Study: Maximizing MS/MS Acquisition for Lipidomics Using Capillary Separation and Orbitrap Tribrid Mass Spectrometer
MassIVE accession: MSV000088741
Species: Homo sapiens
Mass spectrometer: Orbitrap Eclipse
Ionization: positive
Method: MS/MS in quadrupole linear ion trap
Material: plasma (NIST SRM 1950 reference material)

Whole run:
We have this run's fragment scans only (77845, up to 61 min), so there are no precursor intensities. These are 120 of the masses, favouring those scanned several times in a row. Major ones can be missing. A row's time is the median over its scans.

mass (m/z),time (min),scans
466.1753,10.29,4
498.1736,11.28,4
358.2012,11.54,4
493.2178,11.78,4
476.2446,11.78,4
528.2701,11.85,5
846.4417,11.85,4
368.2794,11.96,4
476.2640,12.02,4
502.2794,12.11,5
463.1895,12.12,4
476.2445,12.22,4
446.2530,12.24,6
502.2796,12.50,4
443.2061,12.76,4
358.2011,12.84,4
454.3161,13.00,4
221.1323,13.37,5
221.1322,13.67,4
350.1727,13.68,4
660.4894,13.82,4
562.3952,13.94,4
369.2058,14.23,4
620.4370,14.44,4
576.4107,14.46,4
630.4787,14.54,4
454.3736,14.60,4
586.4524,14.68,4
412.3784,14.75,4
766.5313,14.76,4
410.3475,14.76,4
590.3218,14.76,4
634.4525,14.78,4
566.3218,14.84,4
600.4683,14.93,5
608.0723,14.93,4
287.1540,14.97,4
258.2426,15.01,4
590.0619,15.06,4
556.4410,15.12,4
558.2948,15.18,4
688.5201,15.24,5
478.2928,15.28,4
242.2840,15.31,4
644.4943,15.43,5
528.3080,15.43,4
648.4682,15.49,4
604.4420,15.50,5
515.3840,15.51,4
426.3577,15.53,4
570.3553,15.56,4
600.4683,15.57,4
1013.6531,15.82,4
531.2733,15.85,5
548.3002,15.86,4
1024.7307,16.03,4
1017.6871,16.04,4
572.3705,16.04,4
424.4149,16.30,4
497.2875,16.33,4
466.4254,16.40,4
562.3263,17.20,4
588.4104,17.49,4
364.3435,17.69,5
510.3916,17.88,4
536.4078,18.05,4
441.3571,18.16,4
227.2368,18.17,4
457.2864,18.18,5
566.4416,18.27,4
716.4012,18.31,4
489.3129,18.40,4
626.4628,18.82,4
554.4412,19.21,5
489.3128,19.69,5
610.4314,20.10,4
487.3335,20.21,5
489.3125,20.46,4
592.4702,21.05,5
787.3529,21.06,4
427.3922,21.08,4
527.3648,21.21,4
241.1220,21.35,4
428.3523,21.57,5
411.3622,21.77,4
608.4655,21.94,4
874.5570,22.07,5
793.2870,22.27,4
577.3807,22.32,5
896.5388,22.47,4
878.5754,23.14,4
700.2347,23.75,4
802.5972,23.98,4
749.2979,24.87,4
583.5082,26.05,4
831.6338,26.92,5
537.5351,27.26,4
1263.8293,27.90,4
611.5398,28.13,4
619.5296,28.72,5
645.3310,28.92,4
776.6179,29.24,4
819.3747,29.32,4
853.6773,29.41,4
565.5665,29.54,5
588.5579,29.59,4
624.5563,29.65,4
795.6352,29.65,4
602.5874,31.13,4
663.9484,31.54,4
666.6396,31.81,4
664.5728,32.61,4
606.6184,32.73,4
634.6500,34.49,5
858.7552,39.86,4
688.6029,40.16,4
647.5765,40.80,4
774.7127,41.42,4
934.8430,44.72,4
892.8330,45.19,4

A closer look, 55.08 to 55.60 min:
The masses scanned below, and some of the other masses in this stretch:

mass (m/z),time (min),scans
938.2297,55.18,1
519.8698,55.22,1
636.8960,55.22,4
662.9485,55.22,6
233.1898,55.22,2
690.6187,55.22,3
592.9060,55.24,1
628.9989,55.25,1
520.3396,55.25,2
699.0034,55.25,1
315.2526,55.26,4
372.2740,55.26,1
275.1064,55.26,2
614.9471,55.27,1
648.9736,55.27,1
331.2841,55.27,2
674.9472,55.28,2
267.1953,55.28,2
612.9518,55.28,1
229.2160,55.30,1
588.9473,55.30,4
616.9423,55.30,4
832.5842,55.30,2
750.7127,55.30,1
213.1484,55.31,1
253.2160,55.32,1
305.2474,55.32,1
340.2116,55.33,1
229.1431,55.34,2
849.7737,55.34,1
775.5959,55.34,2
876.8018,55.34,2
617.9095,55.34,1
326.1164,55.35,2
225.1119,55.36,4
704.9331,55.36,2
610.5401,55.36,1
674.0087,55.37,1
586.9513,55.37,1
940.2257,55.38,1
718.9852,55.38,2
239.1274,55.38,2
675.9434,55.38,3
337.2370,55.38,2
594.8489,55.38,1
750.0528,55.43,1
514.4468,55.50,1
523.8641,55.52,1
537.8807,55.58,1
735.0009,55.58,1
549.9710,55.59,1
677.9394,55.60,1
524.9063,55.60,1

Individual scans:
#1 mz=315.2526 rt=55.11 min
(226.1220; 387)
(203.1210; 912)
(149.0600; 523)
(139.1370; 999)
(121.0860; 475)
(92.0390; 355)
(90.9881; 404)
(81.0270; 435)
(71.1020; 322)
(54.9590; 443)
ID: No formula scored well. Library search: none.

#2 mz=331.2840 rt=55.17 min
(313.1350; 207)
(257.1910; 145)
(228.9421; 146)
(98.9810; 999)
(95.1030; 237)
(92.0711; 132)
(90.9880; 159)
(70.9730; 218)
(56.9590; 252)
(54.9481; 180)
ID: No formula scored well. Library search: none.

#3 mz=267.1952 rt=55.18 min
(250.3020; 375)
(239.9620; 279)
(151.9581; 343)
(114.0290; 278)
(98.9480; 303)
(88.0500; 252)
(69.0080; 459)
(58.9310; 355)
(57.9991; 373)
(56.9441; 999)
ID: No formula scored well. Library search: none.

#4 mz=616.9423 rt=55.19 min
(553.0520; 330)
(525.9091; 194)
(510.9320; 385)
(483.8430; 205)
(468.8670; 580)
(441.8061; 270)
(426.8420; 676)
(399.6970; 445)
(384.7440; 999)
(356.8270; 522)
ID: Likely inorganic or metal-containing ion.

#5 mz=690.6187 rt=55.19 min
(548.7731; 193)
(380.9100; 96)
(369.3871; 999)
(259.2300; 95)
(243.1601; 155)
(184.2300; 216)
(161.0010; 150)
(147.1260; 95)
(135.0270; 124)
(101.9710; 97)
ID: Tentative composition C47H80NO2+. A better scan would help confirm this. Some main peaks are unassigned, so the spectrum may be mixed.

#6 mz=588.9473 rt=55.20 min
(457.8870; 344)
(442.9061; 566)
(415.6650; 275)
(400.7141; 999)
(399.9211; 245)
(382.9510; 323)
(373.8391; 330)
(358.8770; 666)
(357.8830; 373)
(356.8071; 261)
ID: Likely inorganic or metal-containing ion.

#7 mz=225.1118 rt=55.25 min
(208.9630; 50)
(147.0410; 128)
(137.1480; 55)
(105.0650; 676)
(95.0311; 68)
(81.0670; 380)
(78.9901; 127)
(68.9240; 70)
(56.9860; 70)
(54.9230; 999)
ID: Ion formula C12H17O4+; adduct and structure open. A better scan would help confirm this.

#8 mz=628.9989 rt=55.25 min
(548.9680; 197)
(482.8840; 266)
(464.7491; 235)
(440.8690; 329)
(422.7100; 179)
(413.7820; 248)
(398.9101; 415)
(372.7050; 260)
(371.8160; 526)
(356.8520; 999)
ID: Likely inorganic or metal-containing ion.

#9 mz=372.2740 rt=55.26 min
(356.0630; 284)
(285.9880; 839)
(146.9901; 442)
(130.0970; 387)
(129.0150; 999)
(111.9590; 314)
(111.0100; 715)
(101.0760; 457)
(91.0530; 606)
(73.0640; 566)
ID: Tentative composition C20H38NO5+. Some main peaks are unassigned, so the spectrum may be mixed.

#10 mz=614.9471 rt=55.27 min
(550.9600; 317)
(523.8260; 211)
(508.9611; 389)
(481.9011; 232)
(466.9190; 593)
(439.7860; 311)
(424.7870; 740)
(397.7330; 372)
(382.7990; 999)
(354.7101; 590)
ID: Likely inorganic or metal-containing ion.

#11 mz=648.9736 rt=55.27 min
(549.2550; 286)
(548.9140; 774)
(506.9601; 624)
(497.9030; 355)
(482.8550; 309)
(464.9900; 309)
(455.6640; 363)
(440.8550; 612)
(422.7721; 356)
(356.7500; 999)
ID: Likely inorganic or metal-containing ion.

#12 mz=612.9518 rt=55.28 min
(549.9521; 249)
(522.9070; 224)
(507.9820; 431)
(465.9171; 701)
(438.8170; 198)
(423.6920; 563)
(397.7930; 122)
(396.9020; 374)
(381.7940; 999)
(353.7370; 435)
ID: Likely inorganic or metal-containing ion.

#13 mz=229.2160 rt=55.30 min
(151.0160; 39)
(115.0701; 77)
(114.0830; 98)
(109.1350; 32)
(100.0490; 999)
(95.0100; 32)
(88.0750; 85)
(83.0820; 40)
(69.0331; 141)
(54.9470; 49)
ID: No formula scored well. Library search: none.

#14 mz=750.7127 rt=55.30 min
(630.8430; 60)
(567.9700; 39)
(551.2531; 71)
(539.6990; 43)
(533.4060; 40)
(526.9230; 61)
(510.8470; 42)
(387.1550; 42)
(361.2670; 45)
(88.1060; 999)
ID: Tentative composition C51H92NO2+. Some main peaks are unassigned, so the spectrum may be mixed.

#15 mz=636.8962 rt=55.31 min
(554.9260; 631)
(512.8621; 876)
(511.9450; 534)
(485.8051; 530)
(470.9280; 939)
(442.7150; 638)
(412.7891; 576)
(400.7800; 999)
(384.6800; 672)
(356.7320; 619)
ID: Likely inorganic or metal-containing ion.

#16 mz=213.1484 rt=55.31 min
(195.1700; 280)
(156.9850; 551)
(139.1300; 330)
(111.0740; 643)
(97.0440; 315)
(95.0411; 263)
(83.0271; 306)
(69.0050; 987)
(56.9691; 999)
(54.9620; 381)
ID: No formula scored well. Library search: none.

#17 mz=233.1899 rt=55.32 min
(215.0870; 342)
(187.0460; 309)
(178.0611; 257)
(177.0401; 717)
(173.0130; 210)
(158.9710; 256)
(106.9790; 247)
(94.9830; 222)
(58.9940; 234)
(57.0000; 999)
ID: No formula scored well. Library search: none.

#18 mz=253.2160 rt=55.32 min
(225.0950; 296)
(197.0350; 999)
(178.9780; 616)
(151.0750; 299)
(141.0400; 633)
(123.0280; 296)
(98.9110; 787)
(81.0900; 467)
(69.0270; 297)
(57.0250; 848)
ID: Tentative composition C16H29O2+. Some main peaks are unassigned, so the spectrum may be mixed.

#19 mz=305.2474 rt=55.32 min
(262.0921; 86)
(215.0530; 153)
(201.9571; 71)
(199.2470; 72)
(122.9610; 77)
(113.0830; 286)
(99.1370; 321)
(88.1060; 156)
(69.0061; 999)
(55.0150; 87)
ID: Tentative composition C20H33O2+. Some main peaks are unassigned, so the spectrum may be mixed.

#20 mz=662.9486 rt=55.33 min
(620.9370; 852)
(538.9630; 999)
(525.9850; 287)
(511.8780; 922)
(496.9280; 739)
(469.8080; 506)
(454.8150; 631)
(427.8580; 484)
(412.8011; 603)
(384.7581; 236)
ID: Likely inorganic or metal-containing ion.

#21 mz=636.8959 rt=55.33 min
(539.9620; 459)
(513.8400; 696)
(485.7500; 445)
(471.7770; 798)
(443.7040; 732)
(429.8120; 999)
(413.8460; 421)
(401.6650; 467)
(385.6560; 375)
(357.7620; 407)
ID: Likely inorganic or metal-containing ion.

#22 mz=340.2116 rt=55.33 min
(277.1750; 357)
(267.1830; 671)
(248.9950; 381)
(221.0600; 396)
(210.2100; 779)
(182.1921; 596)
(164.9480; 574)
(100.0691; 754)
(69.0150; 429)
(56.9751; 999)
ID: Tentative composition C18H30NO5+.

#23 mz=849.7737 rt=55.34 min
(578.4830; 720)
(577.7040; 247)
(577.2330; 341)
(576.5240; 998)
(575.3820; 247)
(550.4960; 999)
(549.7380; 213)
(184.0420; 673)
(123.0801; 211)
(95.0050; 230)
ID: Tentative composition C53H102NO6+. What was isolated is the M+1 isotope of that ion.

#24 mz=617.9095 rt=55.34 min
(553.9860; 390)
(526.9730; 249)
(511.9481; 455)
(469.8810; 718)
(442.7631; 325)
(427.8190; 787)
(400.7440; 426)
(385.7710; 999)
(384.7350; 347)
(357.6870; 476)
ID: Likely inorganic or metal-containing ion.

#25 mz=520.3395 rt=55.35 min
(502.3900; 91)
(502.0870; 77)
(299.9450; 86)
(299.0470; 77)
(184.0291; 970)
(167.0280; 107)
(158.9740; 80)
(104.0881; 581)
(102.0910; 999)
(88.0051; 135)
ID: Tentative composition C26H51NO7P+. A better scan would help confirm this.

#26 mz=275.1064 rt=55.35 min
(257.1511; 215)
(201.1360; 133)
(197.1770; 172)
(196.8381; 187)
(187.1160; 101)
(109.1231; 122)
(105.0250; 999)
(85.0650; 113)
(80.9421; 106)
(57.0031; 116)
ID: No formula scored well. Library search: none.

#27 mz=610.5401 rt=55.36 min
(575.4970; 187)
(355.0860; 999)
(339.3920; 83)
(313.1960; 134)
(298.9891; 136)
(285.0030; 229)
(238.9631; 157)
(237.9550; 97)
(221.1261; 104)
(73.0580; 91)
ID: Tentative composition C37H72NO5+.

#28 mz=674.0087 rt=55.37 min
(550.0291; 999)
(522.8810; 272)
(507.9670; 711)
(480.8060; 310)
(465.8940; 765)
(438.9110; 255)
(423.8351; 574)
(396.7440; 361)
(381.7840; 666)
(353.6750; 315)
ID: Likely inorganic or metal-containing ion.

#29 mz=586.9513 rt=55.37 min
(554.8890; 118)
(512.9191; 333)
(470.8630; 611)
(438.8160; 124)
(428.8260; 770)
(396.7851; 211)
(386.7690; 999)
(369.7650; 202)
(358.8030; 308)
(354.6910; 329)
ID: Likely inorganic or metal-containing ion.

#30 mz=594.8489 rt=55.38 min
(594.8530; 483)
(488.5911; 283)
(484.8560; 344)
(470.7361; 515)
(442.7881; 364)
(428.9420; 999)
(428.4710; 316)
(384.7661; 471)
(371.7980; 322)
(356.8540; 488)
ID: Likely inorganic or metal-containing ion.

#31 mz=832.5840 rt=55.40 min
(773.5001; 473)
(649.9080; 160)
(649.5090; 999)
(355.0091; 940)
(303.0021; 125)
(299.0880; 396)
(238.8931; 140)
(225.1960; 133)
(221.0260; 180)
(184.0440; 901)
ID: Tentative composition C46H84NNaO8P+.

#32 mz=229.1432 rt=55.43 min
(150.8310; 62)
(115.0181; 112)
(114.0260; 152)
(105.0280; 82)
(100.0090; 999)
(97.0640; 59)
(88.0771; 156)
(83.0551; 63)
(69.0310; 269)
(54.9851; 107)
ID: Tentative composition C12H21O4+. Another ion of the same compound would help confirm this. Some main peaks are unassigned, so the spectrum may be mixed.

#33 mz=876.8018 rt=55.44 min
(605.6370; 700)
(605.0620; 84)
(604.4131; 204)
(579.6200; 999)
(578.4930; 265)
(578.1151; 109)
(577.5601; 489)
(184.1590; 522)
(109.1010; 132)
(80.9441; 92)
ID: Tentative composition C55H106NO6+.

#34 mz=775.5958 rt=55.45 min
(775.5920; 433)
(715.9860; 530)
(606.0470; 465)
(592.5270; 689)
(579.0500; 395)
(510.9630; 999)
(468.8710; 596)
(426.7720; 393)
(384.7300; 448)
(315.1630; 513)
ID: Tentative composition C42H84N2O8P+. Some main peaks are unassigned, so the spectrum may be mixed.

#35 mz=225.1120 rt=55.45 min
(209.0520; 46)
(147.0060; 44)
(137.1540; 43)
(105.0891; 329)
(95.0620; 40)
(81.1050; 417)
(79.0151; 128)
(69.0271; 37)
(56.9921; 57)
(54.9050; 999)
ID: Ion formula C12H17O4+; adduct and structure open. A better scan would help confirm this.

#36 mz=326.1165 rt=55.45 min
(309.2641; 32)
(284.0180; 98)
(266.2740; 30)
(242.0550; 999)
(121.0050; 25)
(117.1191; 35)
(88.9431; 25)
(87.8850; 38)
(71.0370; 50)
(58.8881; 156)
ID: Tentative composition C14H20N3O4S+. A better scan would help confirm this. Some main peaks are unassigned, so the spectrum may be mixed.

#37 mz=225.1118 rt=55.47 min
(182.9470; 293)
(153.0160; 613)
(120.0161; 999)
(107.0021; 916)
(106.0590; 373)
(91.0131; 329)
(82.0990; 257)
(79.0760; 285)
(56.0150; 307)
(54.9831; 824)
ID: Ion formula C12H17O4+; adduct and structure open. A better scan would help confirm this. Some main peaks are unassigned, so the spectrum may be mixed.

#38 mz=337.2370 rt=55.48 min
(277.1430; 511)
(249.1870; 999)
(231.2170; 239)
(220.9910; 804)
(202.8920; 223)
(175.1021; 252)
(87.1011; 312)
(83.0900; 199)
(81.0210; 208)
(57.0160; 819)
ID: Tentative composition C20H33O4+. A better scan would help confirm this. Some main peaks are unassigned, so the spectrum may be mixed.

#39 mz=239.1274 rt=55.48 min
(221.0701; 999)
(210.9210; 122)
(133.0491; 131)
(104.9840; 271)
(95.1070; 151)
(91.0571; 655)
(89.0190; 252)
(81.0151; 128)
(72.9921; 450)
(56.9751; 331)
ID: No formula scored well. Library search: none.

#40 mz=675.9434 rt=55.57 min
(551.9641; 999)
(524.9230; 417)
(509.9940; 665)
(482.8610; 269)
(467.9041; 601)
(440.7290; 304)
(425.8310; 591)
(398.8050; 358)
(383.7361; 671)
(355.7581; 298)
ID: Likely inorganic or metal-containing ion.

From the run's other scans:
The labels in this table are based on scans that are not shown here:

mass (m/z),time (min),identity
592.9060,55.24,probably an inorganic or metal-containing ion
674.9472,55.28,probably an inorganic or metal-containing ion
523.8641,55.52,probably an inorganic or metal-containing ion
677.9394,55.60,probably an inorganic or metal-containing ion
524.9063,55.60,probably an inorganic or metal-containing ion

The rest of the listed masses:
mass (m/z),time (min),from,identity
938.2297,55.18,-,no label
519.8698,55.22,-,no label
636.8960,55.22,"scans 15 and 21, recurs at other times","probably an inorganic or metal-containing ion (perhaps background, or a peak's tail)"
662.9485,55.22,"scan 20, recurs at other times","probably an inorganic or metal-containing ion (perhaps background, or a peak's tail)"
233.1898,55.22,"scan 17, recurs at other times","no label (perhaps background, or a peak's tail)"
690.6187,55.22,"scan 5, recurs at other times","tentatively C47H80NO2+ (the spectrum may be mixed) (perhaps background, or a peak's tail)"
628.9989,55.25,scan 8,probably an inorganic or metal-containing ion
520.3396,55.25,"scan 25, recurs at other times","tentatively C26H51NO7P+ (perhaps background, or a peak's tail)"
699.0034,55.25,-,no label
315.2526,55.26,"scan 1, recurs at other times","no label (perhaps background, or a peak's tail)"
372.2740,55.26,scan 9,tentatively C20H38NO5+ (the spectrum may be mixed)
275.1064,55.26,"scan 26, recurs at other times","no label (perhaps background, or a peak's tail)"
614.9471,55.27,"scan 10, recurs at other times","probably an inorganic or metal-containing ion (perhaps background, or a peak's tail)"
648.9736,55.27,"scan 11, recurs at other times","probably an inorganic or metal-containing ion (perhaps background, or a peak's tail)"
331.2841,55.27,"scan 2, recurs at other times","no label (perhaps background, or a peak's tail)"
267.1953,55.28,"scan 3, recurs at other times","no label (perhaps background, or a peak's tail)"
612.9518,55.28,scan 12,probably an inorganic or metal-containing ion
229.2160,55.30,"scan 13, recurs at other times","no label (perhaps background, or a peak's tail)"
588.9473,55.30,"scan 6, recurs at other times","probably an inorganic or metal-containing ion (perhaps background, or a peak's tail)"
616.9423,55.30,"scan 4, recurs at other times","probably an inorganic or metal-containing ion (perhaps background, or a peak's tail)"
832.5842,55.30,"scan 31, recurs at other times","tentatively C46H84NNaO8P+ (perhaps background, or a peak's tail)"
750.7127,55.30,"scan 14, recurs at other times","tentatively C51H92NO2+ (the spectrum may be mixed) (perhaps background, or a peak's tail)"
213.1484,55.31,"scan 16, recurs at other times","no label (perhaps background, or a peak's tail)"
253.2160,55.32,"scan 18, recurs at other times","tentatively C16H29O2+ (the spectrum may be mixed) (perhaps background, or a peak's tail)"
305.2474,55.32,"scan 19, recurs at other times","tentatively C20H33O2+ (the spectrum may be mixed) (perhaps background, or a peak's tail)"
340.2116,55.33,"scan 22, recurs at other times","tentatively C18H30NO5+ (perhaps background, or a peak's tail)"
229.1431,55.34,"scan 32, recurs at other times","tentatively C12H21O4+ (the spectrum may be mixed) (perhaps background, or a peak's tail)"
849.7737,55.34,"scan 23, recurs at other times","perhaps an isotope peak of C53H102NO6+ (perhaps background, or a peak's tail)"
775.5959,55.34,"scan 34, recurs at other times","tentatively C42H84N2O8P+ (the spectrum may be mixed) (perhaps background, or a peak's tail)"
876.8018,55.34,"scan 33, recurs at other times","tentatively C55H106NO6+ (perhaps background, or a peak's tail)"
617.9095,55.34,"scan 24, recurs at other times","probably an inorganic or metal-containing ion (perhaps background, or a peak's tail)"
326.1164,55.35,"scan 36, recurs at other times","tentatively C14H20N3O4S+ (the spectrum may be mixed) (perhaps background, or a peak's tail)"
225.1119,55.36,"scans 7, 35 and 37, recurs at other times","probably C12H17O4+ (perhaps background, or a peak's tail)"
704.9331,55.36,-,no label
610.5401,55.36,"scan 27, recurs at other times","tentatively C37H72NO5+ (perhaps background, or a peak's tail)"
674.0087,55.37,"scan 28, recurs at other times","probably an inorganic or metal-containing ion (perhaps background, or a peak's tail)"
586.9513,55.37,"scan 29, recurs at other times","probably an inorganic or metal-containing ion (perhaps background, or a peak's tail)"
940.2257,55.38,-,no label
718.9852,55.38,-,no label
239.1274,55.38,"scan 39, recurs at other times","no label (perhaps background, or a peak's tail)"
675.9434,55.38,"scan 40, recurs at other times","probably an inorganic or metal-containing ion (perhaps background, or a peak's tail)"
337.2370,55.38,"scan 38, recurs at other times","tentatively C20H33O4+ (the spectrum may be mixed) (perhaps background, or a peak's tail)"
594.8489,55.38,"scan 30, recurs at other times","probably an inorganic or metal-containing ion (perhaps background, or a peak's tail)"
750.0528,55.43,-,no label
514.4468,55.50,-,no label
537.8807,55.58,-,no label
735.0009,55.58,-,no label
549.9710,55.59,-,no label